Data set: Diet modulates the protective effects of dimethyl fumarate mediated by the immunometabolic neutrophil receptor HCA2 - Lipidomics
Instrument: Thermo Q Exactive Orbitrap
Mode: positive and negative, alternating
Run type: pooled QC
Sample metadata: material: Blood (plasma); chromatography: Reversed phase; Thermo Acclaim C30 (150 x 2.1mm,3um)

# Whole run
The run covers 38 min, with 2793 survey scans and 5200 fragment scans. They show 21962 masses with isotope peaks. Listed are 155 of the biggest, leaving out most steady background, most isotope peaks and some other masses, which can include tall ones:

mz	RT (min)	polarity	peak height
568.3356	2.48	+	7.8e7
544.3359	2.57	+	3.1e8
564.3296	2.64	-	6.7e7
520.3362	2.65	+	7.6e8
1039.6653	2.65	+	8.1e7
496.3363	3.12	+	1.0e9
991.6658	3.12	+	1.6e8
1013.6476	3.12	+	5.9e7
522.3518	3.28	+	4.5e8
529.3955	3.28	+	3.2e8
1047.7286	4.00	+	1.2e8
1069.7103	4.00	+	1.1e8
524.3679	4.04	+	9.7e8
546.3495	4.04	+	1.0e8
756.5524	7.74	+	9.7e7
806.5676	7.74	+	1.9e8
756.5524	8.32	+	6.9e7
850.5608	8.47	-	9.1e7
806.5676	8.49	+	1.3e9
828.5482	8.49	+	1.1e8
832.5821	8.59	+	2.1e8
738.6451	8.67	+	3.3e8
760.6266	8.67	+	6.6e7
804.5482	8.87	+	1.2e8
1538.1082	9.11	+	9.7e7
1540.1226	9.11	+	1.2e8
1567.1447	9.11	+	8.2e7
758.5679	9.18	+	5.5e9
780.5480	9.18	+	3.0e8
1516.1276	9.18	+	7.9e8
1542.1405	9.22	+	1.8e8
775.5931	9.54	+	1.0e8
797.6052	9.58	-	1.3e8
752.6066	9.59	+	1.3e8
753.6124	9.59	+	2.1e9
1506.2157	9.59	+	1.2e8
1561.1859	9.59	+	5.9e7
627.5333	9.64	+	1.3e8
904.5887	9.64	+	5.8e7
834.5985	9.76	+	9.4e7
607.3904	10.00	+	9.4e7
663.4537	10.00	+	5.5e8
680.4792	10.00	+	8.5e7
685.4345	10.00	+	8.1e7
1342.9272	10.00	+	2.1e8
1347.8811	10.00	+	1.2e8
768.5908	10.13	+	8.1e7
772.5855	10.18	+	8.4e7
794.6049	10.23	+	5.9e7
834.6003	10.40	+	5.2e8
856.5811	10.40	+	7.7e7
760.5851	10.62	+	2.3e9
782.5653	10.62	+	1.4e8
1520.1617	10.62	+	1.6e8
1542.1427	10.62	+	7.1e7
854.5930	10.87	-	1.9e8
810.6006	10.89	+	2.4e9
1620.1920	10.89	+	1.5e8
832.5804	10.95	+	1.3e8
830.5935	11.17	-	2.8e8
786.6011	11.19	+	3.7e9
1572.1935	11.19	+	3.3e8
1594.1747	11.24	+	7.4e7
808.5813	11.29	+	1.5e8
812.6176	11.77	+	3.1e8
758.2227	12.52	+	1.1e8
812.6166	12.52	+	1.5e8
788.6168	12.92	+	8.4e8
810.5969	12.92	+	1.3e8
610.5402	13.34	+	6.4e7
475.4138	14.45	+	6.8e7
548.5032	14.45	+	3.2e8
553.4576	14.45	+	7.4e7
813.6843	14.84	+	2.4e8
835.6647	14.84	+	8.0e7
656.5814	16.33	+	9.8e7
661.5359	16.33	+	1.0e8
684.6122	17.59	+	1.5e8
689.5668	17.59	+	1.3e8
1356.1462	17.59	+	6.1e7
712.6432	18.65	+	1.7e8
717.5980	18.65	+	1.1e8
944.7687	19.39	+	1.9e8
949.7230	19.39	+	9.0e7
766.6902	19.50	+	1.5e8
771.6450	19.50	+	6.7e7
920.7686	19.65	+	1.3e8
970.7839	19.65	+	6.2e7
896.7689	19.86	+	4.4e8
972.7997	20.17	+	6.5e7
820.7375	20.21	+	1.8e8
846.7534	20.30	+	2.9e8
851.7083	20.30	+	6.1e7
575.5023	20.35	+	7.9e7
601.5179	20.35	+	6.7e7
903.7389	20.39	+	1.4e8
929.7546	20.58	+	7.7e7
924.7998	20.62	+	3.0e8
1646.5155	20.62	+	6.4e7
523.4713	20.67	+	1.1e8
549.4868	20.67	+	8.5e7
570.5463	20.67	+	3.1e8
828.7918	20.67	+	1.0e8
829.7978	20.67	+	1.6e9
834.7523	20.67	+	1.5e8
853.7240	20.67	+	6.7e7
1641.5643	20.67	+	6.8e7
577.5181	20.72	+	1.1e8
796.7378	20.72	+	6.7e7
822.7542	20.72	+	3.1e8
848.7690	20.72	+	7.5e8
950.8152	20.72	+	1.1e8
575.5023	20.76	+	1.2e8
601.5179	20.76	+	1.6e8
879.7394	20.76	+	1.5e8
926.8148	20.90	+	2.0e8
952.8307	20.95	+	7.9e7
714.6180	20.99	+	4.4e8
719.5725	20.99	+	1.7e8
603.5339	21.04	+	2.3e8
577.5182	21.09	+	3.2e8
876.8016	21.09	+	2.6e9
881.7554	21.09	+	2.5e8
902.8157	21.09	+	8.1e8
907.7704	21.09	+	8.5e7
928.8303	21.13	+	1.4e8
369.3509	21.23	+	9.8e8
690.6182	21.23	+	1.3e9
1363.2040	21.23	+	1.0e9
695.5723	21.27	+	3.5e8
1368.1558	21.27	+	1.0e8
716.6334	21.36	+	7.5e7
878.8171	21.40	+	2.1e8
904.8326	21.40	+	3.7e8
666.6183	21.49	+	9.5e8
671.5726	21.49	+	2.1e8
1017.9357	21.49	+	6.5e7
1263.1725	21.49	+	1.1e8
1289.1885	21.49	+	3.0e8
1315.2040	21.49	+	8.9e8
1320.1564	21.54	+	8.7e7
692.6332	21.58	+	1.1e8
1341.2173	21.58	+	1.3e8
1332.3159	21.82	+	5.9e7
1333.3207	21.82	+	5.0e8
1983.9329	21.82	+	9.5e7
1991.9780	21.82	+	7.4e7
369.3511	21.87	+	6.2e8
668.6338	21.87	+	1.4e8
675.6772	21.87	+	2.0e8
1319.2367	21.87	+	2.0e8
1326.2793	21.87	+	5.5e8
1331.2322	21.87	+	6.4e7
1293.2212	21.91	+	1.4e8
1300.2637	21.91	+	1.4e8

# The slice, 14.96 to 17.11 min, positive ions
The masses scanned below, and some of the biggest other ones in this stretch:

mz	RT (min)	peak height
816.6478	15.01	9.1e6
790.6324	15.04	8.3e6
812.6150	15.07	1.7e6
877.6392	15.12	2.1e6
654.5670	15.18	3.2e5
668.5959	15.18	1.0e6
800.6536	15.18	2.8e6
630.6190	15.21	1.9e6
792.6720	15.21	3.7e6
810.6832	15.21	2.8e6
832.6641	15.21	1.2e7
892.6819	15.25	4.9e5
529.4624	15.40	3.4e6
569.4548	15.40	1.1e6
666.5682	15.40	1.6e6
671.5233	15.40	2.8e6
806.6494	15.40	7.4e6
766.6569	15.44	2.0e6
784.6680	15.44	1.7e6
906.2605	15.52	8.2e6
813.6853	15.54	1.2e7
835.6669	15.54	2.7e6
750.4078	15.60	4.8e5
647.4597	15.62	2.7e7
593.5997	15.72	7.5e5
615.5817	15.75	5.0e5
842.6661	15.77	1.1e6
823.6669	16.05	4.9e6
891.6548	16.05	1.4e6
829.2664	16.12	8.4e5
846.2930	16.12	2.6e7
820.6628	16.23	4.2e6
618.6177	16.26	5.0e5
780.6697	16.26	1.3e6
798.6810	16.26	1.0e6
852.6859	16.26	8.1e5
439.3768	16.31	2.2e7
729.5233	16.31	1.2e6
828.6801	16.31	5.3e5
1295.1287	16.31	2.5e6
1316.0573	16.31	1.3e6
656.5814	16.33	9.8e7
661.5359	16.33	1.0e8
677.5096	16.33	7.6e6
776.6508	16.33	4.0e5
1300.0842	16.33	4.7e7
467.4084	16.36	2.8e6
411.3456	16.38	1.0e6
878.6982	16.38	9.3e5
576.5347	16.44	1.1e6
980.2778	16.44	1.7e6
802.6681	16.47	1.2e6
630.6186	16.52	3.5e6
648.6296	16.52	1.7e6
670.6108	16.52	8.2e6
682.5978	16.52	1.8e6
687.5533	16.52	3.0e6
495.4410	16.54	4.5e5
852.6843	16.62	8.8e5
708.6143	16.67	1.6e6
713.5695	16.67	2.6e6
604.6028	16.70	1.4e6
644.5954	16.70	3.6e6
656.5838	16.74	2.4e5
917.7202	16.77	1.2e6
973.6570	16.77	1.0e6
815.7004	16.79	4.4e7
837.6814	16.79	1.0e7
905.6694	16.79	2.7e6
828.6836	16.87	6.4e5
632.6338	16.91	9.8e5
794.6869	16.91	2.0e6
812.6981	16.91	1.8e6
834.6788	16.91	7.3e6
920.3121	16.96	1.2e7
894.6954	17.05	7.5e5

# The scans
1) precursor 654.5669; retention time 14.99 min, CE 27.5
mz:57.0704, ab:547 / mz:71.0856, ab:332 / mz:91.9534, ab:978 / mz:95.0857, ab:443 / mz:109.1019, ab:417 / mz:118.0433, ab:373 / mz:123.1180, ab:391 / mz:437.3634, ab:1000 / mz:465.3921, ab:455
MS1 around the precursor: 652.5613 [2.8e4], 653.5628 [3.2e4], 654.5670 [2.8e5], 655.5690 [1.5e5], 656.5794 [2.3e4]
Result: Best ion formula, uncertain: C39H76NO6+. (p = 0.89).
Assigned peaks:
57.0704: C4H9+
71.0856: C5H11+
95.0857: C7H11+
109.1019: C8H13+
123.1180: C9H15+
437.3634: C27H49O4+
465.3921: C29H53O4+

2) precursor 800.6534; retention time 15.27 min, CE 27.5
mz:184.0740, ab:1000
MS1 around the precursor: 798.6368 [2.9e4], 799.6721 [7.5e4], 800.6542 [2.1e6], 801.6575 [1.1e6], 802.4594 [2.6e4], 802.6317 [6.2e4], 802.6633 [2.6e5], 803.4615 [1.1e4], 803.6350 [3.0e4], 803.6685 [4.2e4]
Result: [M+H]+ of PC O-38:2, C46H90NO7P (rule-based lipid annotation).
Assigned peaks:
184.0740: C5H15NO4P+

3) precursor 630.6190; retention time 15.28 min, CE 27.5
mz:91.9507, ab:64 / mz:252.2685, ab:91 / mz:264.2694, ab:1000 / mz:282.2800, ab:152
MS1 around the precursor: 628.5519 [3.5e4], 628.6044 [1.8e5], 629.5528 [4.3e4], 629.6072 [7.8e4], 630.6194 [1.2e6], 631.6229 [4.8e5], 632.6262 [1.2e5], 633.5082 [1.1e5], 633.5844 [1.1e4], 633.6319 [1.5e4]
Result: [M+H-H2O]+ of Cer 18:1;O2/24:1, C42H81NO3 (rule-based lipid annotation).
Assigned peaks:
252.2685: C17H34N+
264.2694: C18H34N+
282.2800: C18H36NO+

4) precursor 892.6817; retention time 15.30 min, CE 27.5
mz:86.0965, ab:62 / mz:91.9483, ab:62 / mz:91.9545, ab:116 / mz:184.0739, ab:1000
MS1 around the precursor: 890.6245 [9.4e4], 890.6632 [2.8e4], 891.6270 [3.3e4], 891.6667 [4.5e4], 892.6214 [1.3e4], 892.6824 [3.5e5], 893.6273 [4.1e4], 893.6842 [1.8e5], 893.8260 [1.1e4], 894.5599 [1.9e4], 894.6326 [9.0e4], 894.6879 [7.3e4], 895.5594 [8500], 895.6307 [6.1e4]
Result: PC 44:5, C52H94NO8P, [M+H]+; phosphatidylcholine by its class-specific fragments.
Assigned peaks:
86.0965: C5H12N+
184.0739: C5H15NO4P+

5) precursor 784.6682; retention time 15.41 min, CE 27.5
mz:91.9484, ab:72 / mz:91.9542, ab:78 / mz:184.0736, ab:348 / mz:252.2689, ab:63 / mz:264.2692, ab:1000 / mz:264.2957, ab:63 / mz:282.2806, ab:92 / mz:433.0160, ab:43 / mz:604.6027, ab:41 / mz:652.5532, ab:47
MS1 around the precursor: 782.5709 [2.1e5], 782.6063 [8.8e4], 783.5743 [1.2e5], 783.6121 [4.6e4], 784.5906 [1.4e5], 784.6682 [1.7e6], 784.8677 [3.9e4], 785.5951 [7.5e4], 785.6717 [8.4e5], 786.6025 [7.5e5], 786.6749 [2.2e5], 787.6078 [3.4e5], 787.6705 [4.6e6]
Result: hexosylceramide; HexCer 18:1;O2/22:0; C46H89NO8; [M+H]+.
Assigned peaks:
252.2689: C17H34N+
264.2692: C18H34N+
282.2806: C18H36NO+
604.6027: C40H78NO2+
652.5532: C39H74NO6+

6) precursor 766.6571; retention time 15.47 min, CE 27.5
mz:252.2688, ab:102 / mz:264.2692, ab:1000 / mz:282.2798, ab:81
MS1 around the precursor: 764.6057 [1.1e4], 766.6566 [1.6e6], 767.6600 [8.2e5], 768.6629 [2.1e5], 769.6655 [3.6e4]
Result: C46H88NO7+; most likely C46H89NO8 as [M+H-H2O]+. No structure assigned. (p = 0.98).
Assigned peaks:
252.2688: C17H34N+
264.2692: C18H34N+
282.2798: C18H36NO+

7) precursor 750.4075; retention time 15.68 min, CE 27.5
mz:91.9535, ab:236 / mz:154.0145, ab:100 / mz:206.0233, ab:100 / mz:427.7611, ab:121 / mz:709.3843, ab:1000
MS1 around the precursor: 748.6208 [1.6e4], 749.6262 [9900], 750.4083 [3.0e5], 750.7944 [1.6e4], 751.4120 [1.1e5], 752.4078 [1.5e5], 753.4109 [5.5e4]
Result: Formula candidates: C32H64NO18+, score 0.62. If right, neutral C32H60O18, [M+NH4]+. If C32H64NO18+: fragments: 709.3843 C30H61O18+, 154.0145 C6H4NO4+.

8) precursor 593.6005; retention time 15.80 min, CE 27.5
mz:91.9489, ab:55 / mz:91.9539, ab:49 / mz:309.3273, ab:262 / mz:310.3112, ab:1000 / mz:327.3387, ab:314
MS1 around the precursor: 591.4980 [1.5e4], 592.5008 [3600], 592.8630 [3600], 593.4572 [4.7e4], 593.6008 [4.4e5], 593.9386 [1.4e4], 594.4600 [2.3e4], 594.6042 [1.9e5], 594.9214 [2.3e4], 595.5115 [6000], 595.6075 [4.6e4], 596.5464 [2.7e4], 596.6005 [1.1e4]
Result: [M+H]+ of C38H76N2O2; probably CCCCCCCCCCCCCCCCCC(=O)NCCNC(=O)CCCCCCCCCCCCCCCCC or a near isomer. (p = 0.74). Class: Fatty Acyls.
Assigned peaks:
309.3273: C20H41N2+
310.3112: C20H40NO+
327.3387: C20H43N2O+

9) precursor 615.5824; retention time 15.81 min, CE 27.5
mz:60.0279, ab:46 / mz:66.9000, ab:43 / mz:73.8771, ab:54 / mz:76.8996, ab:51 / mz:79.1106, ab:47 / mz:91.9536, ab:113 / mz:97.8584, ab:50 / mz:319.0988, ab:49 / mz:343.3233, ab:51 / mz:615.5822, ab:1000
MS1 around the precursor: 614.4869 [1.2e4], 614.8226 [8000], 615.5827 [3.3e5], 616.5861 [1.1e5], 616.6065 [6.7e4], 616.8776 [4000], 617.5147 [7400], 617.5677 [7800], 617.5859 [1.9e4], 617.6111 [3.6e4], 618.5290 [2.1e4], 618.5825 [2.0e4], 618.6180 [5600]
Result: Elutes with scan 8, and the two masses fit one molecule, C38H76N2O2, as [M+H]+ there and [M+Na]+ here. So this ion is probably C38H76N2NaO2+.

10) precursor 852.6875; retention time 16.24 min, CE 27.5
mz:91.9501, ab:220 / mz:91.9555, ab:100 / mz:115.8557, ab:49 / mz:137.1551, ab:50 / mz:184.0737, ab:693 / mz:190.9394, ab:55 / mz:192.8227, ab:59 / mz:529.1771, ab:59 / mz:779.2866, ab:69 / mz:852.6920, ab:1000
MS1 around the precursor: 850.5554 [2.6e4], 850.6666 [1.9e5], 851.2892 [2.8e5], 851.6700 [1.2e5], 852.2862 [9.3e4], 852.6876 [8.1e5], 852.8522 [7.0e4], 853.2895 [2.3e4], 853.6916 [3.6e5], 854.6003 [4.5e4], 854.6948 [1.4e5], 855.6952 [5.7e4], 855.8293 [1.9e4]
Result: [M+H]+ of PC O-42:4, C50H94NO7P (rule-based lipid annotation).
Assigned peaks:
184.0737: C5H15NO4P+
190.9394: C4O7P+
852.6920: C50H95NO7P+ (precursor)

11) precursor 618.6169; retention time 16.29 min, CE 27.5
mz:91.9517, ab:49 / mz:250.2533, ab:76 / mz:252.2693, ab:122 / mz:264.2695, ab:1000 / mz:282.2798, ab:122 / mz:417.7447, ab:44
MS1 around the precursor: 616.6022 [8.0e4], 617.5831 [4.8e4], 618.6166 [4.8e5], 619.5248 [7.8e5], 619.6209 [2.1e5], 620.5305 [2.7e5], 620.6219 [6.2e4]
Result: [M+H-H2O]+ of Cer 18:1;O2/23:0, C41H81NO3 (rule-based lipid annotation).
Assigned peaks:
250.2533: C17H32N+
252.2693: C17H34N+
264.2695: C18H34N+
282.2798: C18H36NO+

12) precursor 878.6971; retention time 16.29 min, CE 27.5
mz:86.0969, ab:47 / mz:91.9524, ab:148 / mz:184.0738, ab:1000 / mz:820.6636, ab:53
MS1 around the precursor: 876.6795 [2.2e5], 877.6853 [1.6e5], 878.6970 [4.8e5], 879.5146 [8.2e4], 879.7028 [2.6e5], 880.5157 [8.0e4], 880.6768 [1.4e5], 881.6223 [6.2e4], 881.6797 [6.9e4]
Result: [M+H]+ of PC O-44:5, C52H96NO7P (rule-based lipid annotation).
Assigned peaks:
86.0969: C5H12N+
184.0738: C5H15NO4P+
820.6636: C49H91NO6P+ (loss of C3H6O)

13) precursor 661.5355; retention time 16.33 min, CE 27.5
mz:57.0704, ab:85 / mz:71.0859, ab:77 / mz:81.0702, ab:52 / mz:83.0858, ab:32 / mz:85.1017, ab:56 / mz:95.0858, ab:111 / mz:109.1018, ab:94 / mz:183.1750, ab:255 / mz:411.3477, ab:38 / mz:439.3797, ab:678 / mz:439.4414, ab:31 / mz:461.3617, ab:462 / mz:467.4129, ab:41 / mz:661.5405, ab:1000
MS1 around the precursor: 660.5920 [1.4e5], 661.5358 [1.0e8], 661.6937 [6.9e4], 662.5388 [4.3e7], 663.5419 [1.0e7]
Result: Best ion formula, uncertain: C39H74NaO6+.
Assigned peaks:
57.0704: C4H9+
71.0859: C5H11+
81.0702: C6H9+
83.0858: C6H11+
85.1017: C6H13+
95.0858: C7H11+
109.1018: C8H13+
183.1750: C12H23O+
461.3617: C27H50NaO4+
467.4129: C29H55O4+
661.5405: C39H74NaO6+ (precursor)

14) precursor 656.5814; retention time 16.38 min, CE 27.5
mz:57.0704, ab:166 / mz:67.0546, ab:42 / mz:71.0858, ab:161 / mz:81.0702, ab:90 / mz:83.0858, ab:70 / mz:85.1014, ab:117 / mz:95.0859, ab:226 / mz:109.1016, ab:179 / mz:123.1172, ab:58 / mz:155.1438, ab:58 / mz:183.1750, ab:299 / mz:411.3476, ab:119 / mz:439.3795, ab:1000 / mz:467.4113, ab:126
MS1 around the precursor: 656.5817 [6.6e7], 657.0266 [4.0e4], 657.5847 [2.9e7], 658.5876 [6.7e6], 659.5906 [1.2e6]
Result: Appears at about the same time as scan 13, and together they fit one molecule, C39H74O6, as [M+Na]+ there and [M+NH4]+ here. Lipid: TG 36:0 (C39H74O6, [M+NH4]+).
Assigned peaks:
57.0704: C4H9+
67.0546: C5H7+
71.0858: C5H11+
81.0702: C6H9+
83.0858: C6H11+
85.1014: C6H13+
95.0859: C7H11+
109.1016: C8H13+
123.1172: C9H15+
155.1438: C10H19O+
183.1750: C12H23O+
411.3476: C25H47O4+
439.3795: C27H51O4+
467.4113: C29H55O4+

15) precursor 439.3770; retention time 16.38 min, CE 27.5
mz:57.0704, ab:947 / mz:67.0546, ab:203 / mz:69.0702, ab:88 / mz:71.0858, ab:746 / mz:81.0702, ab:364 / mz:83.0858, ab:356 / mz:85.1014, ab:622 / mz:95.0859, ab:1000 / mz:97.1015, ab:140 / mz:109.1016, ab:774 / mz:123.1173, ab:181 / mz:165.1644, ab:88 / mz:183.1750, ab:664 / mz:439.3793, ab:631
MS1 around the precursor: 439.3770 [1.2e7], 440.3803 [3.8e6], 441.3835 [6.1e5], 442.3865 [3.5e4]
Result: Composition C27H51O4+; not identified further. Possibly formed in the source. (p = 0.98).
Assigned peaks:
57.0704: C4H9+
67.0546: C5H7+
69.0702: C5H9+
71.0858: C5H11+
81.0702: C6H9+
83.0858: C6H11+
85.1014: C6H13+
95.0859: C7H11+
97.1015: C7H13+
109.1016: C8H13+
123.1173: C9H15+
165.1644: C12H21+
183.1750: C12H23O+
439.3793: C27H51O4+ (precursor)

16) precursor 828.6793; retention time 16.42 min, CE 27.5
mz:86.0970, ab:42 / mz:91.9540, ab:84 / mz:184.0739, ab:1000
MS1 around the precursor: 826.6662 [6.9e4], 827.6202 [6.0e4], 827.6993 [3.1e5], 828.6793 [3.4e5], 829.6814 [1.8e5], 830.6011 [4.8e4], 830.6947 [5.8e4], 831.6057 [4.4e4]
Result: Lipid: PC O-40:2 (C48H94NO7P, [M+H]+). Sum composition; the individual chains are not resolved.
Assigned peaks:
86.0970: C5H12N+
184.0739: C5H15NO4P+

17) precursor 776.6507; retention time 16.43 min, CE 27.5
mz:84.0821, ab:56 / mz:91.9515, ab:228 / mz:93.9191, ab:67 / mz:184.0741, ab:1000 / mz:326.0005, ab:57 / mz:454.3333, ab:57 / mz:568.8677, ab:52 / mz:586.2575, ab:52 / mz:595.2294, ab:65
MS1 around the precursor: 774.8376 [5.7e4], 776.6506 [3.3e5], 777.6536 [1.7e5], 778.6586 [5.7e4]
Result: ether phosphatidylcholine; PC O-36:0; C44H90NO7P; [M+H]+.
Assigned peaks:
84.0821: C5H10N+
184.0741: C5H15NO4P+
454.3333: C22H49NO6P+

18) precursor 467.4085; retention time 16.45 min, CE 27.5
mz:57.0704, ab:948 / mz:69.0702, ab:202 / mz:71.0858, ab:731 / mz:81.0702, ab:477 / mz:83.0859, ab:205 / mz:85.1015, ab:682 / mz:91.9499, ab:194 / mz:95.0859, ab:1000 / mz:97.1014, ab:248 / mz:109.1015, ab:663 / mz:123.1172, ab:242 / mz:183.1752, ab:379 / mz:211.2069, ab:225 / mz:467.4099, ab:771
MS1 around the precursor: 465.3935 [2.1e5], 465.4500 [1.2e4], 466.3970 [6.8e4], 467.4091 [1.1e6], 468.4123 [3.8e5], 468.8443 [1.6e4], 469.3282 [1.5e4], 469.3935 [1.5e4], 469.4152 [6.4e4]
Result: Best ion formula, uncertain: C29H55O4+.
Assigned peaks:
57.0704: C4H9+
69.0702: C5H9+
71.0858: C5H11+
81.0702: C6H9+
83.0859: C6H11+
85.1015: C6H13+
95.0859: C7H11+
97.1014: C7H13+
109.1015: C8H13+
123.1172: C9H15+
183.1752: C12H23O+
211.2069: C14H27O+
467.4099: C29H55O4+ (precursor)

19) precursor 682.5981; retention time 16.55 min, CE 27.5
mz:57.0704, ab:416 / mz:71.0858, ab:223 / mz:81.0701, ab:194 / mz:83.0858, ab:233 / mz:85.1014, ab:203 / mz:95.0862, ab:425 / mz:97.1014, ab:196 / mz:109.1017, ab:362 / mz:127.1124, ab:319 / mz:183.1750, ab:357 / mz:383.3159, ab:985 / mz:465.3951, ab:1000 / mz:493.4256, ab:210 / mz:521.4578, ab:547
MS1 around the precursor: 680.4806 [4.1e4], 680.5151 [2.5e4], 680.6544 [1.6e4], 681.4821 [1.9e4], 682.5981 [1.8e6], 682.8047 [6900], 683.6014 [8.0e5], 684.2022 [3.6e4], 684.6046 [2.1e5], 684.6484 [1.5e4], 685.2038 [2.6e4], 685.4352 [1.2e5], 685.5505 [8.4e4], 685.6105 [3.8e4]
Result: triacylglycerol; TG 38:1; C41H76O6; [M+NH4]+.
Assigned peaks:
57.0704: C4H9+
71.0858: C5H11+
81.0701: C6H9+
83.0858: C6H11+
85.1014: C6H13+
95.0862: C7H11+
97.1014: C7H13+
109.1017: C8H13+
127.1124: C8H15O+
183.1750: C12H23O+
383.3159: C23H43O4+
465.3951: C29H53O4+
493.4256: C31H57O4+
521.4578: C33H61O4+

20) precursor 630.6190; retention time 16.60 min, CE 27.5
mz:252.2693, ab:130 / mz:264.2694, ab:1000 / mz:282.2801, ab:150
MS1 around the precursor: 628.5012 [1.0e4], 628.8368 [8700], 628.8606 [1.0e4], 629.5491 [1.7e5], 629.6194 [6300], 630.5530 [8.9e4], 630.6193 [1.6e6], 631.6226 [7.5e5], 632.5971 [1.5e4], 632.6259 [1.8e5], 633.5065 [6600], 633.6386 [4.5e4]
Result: Lipid: Cer 18:1;O2/24:1 (C42H81NO3, [M+H-H2O]+).
Assigned peaks:
252.2693: C17H34N+
264.2694: C18H34N+
282.2801: C18H36NO+

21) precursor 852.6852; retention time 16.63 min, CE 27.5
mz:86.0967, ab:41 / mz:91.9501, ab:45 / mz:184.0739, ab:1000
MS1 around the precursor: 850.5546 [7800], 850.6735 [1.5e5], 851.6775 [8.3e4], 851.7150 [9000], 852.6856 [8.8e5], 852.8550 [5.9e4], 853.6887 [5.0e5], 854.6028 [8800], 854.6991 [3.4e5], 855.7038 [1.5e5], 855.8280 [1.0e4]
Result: Lipid: PC O-42:4 (C50H94NO7P, [M+H]+).
Assigned peaks:
86.0967: C5H12N+
184.0739: C5H15NO4P+

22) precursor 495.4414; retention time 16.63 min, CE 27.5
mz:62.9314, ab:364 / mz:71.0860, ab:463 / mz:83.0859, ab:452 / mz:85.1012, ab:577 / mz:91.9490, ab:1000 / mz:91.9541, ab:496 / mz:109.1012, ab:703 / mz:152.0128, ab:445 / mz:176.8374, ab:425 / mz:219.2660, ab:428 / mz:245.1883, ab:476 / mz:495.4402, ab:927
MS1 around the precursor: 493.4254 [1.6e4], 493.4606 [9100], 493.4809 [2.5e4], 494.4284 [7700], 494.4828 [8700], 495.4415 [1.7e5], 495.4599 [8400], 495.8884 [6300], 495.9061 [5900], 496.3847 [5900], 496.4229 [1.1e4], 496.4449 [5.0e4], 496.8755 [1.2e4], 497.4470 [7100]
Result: Best ion formula, uncertain: C31H59O4+. A better scan would help confirm this.

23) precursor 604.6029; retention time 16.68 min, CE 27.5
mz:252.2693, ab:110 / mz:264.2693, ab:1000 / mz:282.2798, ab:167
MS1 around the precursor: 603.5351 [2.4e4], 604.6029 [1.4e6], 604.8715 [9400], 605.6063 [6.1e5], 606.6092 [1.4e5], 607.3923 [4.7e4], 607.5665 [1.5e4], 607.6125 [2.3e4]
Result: Fragments are those of a ceramide. Mass fits Cer 18:1;O2/22:0, C40H79NO3, as [M+H-H2O]+.
Assigned peaks:
252.2693: C17H34N+
264.2693: C18H34N+
282.2798: C18H36NO+

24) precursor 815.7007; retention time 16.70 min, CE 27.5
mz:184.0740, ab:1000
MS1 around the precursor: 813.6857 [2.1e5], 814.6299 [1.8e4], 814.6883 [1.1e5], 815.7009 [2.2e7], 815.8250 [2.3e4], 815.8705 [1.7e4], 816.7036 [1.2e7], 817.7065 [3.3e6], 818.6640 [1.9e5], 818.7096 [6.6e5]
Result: [M+H]+ of SM 42:1;O2, C47H95N2O6P. (p = 0.92).
Assigned peaks:
184.0740: C5H15NO4P+

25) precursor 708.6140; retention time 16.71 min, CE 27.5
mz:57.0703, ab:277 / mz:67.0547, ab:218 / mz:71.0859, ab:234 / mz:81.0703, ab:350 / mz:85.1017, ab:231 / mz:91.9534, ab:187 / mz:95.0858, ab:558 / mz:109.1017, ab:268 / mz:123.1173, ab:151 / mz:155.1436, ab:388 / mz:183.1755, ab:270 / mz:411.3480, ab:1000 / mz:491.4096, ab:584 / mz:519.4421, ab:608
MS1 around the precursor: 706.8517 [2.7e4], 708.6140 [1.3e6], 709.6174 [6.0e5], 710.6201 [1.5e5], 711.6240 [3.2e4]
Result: [M+NH4]+ of TG 40:2, C43H78O6 (rule-based lipid annotation). Sum composition; the individual chains are not resolved.
Assigned peaks:
57.0703: C4H9+
67.0547: C5H7+
71.0859: C5H11+
81.0703: C6H9+
85.1017: C6H13+
95.0858: C7H11+
109.1017: C8H13+
123.1173: C9H15+
155.1436: C10H19O+
183.1755: C12H23O+
411.3480: C25H47O4+
491.4096: C31H55O4+
519.4421: C33H59O4+

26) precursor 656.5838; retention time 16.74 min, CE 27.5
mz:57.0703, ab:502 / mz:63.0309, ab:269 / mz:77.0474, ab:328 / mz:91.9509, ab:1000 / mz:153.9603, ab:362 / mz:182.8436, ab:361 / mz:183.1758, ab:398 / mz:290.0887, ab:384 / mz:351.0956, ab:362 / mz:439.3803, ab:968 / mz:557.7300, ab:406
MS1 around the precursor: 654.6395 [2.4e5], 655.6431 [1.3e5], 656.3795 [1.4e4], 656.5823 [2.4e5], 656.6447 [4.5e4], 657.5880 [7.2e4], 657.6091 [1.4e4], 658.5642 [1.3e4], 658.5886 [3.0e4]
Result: Composition C39H78NO6+; not identified further. Much of the strong signal is not assigned to this ion.

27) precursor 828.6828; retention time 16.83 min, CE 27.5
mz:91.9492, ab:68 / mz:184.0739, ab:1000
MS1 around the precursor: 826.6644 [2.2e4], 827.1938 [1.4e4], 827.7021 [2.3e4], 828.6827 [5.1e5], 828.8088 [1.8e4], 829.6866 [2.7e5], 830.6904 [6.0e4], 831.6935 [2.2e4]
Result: ether phosphatidylcholine; PC O-40:2; C48H94NO7P; [M+H]+. Only the total of carbons and double bonds is known.
Assigned peaks:
184.0739: C5H15NO4P+

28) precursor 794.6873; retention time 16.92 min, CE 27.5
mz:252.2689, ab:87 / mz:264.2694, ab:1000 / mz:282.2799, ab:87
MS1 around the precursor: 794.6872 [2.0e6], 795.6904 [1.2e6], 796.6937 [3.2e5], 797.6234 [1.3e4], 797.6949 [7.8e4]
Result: C48H92NO7+; most likely C48H93NO8 as [M+H-H2O]+. No structure assigned. (p = 0.98).
Assigned peaks:
252.2689: C17H34N+
264.2694: C18H34N+
282.2799: C18H36NO+

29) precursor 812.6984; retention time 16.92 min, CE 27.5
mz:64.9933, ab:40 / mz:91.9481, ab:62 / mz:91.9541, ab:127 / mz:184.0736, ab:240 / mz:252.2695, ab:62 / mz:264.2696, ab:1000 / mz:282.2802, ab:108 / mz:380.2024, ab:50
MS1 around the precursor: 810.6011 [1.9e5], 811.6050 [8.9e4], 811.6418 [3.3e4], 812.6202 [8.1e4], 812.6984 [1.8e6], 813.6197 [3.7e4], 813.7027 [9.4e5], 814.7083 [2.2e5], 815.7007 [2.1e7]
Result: hexosylceramide; HexCer 18:1;O2/24:0; C48H93NO8; [M+H]+. Double-bond positions are not determined.
Assigned peaks:
252.2695: C17H34N+
264.2696: C18H34N+
282.2802: C18H36NO+

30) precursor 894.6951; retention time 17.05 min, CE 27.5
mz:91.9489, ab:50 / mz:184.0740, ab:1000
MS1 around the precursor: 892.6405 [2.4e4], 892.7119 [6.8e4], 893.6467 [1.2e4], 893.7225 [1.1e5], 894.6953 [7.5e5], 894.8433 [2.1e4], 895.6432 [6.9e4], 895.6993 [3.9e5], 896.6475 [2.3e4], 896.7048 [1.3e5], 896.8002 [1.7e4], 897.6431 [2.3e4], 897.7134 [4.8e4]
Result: Fragments are those of a phosphatidylcholine. Mass fits PC 44:4, C52H96NO8P, as [M+H]+.
Assigned peaks:
184.0740: C5H15NO4P+

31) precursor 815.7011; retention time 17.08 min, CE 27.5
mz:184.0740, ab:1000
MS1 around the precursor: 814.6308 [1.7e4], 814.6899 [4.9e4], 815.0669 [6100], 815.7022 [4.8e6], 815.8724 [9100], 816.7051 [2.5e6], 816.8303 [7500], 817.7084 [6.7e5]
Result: [M+H]+ of SM 42:1;O2, C47H95N2O6P. (p = 0.92).
Assigned peaks:
184.0740: C5H15NO4P+

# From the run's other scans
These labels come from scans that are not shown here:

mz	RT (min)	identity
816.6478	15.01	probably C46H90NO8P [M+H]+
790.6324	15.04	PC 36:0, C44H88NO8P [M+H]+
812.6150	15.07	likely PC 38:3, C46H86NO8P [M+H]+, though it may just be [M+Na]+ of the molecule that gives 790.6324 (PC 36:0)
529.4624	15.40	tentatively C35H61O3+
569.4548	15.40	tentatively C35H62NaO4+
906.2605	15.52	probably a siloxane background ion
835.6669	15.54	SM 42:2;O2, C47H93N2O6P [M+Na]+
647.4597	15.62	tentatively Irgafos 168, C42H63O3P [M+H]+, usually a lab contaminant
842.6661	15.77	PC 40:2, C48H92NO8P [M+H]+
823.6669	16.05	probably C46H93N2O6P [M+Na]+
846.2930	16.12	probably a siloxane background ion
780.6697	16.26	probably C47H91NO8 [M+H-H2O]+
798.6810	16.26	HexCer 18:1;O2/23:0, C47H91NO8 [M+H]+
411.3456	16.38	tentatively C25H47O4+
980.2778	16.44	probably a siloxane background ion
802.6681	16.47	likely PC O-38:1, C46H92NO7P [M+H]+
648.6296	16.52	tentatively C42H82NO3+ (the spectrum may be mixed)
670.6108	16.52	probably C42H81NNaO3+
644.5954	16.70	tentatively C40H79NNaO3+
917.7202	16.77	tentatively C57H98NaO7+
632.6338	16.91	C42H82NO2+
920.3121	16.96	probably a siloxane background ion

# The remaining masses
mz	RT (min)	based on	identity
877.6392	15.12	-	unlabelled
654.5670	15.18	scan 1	tentatively C39H76NO6+
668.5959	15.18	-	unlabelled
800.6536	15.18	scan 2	PC O-38:2, C46H90NO7P [M+H]+
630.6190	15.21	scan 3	Cer 18:1;O2/24:1, C42H81NO3 [M+H-H2O]+
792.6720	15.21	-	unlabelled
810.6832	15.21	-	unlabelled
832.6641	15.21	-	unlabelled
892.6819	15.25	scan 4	PC 44:5, C52H94NO8P [M+H]+
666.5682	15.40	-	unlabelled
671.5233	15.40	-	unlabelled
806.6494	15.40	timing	probably [M+Na]+ of the molecule that gives 784.6680 (HexCer 18:1;O2/22:0)
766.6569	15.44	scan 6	probably C46H89NO8 [M+H-H2O]+
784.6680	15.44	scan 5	HexCer 18:1;O2/22:0, C46H89NO8 [M+H]+
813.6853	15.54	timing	probably [M+H]+ of the molecule that gives 835.6669 (SM 42:2;O2)
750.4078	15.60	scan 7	unlabelled
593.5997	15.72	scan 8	likely CCCCCCCCCCCCCCCCCC(=O)NCCNC(=O)CCCCCCCCCCCCCCCCC or an isomer, C38H76N2O2 [M+H]+, usually a lab contaminant
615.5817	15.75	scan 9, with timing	probably [M+Na]+ of the molecule that gives 593.5997 (C38H76N2O2), usually a lab contaminant
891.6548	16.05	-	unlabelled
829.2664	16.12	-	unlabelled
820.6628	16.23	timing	probably [M+Na]+ of the molecule that gives 798.6810 (HexCer 18:1;O2/23:0)
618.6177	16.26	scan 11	Cer 18:1;O2/23:0, C41H81NO3 [M+H-H2O]+
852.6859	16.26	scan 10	PC O-42:4, C50H94NO7P [M+H]+
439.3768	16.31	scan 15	C27H51O4+
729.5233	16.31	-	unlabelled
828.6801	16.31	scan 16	PC O-40:2, C48H94NO7P [M+H]+
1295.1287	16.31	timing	probably [2M+NH4]+ of the molecule that gives 656.5814 (TG 36:0)
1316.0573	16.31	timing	probably [2M+K]+ of the molecule that gives 656.5814 (TG 36:0)
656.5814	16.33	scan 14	TG 36:0, C39H74O6 [M+NH4]+
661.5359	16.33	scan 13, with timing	probably [M+Na]+ of the molecule that gives 656.5814 (TG 36:0)
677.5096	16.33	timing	probably [M+K]+ of the molecule that gives 656.5814 (TG 36:0)
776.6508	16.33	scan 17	PC O-36:0, C44H90NO7P [M+H]+
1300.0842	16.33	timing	probably [2M+Na]+ of the molecule that gives 656.5814 (TG 36:0)
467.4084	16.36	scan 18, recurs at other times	tentatively C29H55O4+ (perhaps background, or a peak's tail)
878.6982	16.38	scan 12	PC O-44:5, C52H96NO7P [M+H]+
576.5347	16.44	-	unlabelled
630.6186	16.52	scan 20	Cer 18:1;O2/24:1, C42H81NO3 [M+H-H2O]+
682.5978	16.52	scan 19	TG 38:1, C41H76O6 [M+NH4]+
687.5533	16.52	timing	probably [M+Na]+ of the molecule that gives 682.5978 (TG 38:1)
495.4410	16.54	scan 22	tentatively C31H59O4+
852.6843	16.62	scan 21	PC O-42:4, C50H94NO7P [M+H]+
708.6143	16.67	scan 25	TG 40:2, C43H78O6 [M+NH4]+
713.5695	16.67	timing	probably [M+Na]+ of the molecule that gives 708.6143 (TG 40:2)
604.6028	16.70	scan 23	Cer 18:1;O2/22:0, C40H79NO3 [M+H-H2O]+
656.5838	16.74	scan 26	probably C39H78NO6+ (the spectrum may be mixed)
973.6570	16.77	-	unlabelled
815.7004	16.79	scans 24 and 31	SM 42:1;O2, C47H95N2O6P [M+H]+
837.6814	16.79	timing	probably [M+Na]+ of the molecule that gives 815.7004 (SM 42:1;O2)
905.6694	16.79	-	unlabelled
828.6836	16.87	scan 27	PC O-40:2, C48H94NO7P [M+H]+
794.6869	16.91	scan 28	probably C48H93NO8 [M+H-H2O]+
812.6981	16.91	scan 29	HexCer 18:1;O2/24:0, C48H93NO8 [M+H]+
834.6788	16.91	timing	probably [M+Na]+ of the molecule that gives 812.6981 (HexCer 18:1;O2/24:0)
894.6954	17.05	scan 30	PC 44:4, C52H96NO8P [M+H]+

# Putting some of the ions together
- At 15.44 min, 2 masses probably come from one molecule, HexCer 18:1;O2/22:0 (C46H89NO8): 784.6680 [M+H]+ and 806.6494 [M+Na]+.
- At 15.54 min, 2 masses probably come from one molecule, SM 42:2;O2 (C47H93N2O6P): 835.6669 [M+Na]+ and 813.6853 [M+H]+.
- At 15.72 min, 2 masses probably come from one molecule, likely CCCCCCCCCCCCCCCCCC(=O)NCCNC(=O)CCCCCCCCCCCCCCCCC or an isomer (C38H76N2O2), usually a lab contaminant: 593.5997 [M+H]+ and 615.5817 [M+Na]+.
- At 16.26 min, 2 masses probably come from one molecule, HexCer 18:1;O2/23:0 (C47H91NO8): 798.6810 [M+H]+ and 820.6628 [M+Na]+.
- At 16.33 min, 6 masses probably come from one molecule, TG 36:0 (C39H74O6): 656.5814 [M+NH4]+, 661.5359 [M+Na]+, 677.5096 [M+K]+, 1300.0842 [2M+Na]+, 1295.1287 [2M+NH4]+ and 1316.0573 [2M+K]+.
- At 16.52 min, 2 masses probably come from one molecule, TG 38:1 (C41H76O6): 682.5978 [M+NH4]+ and 687.5533 [M+Na]+.
- At 16.67 min, 2 masses probably come from one molecule, TG 40:2 (C43H78O6): 708.6143 [M+NH4]+ and 713.5695 [M+Na]+.
- At 16.79 min, 2 masses probably come from one molecule, SM 42:1;O2 (C47H95N2O6P): 815.7004 [M+H]+ and 837.6814 [M+Na]+.
- At 16.91 min, 2 masses probably come from one molecule, HexCer 18:1;O2/24:0 (C48H93NO8): 812.6981 [M+H]+ and 834.6788 [M+Na]+.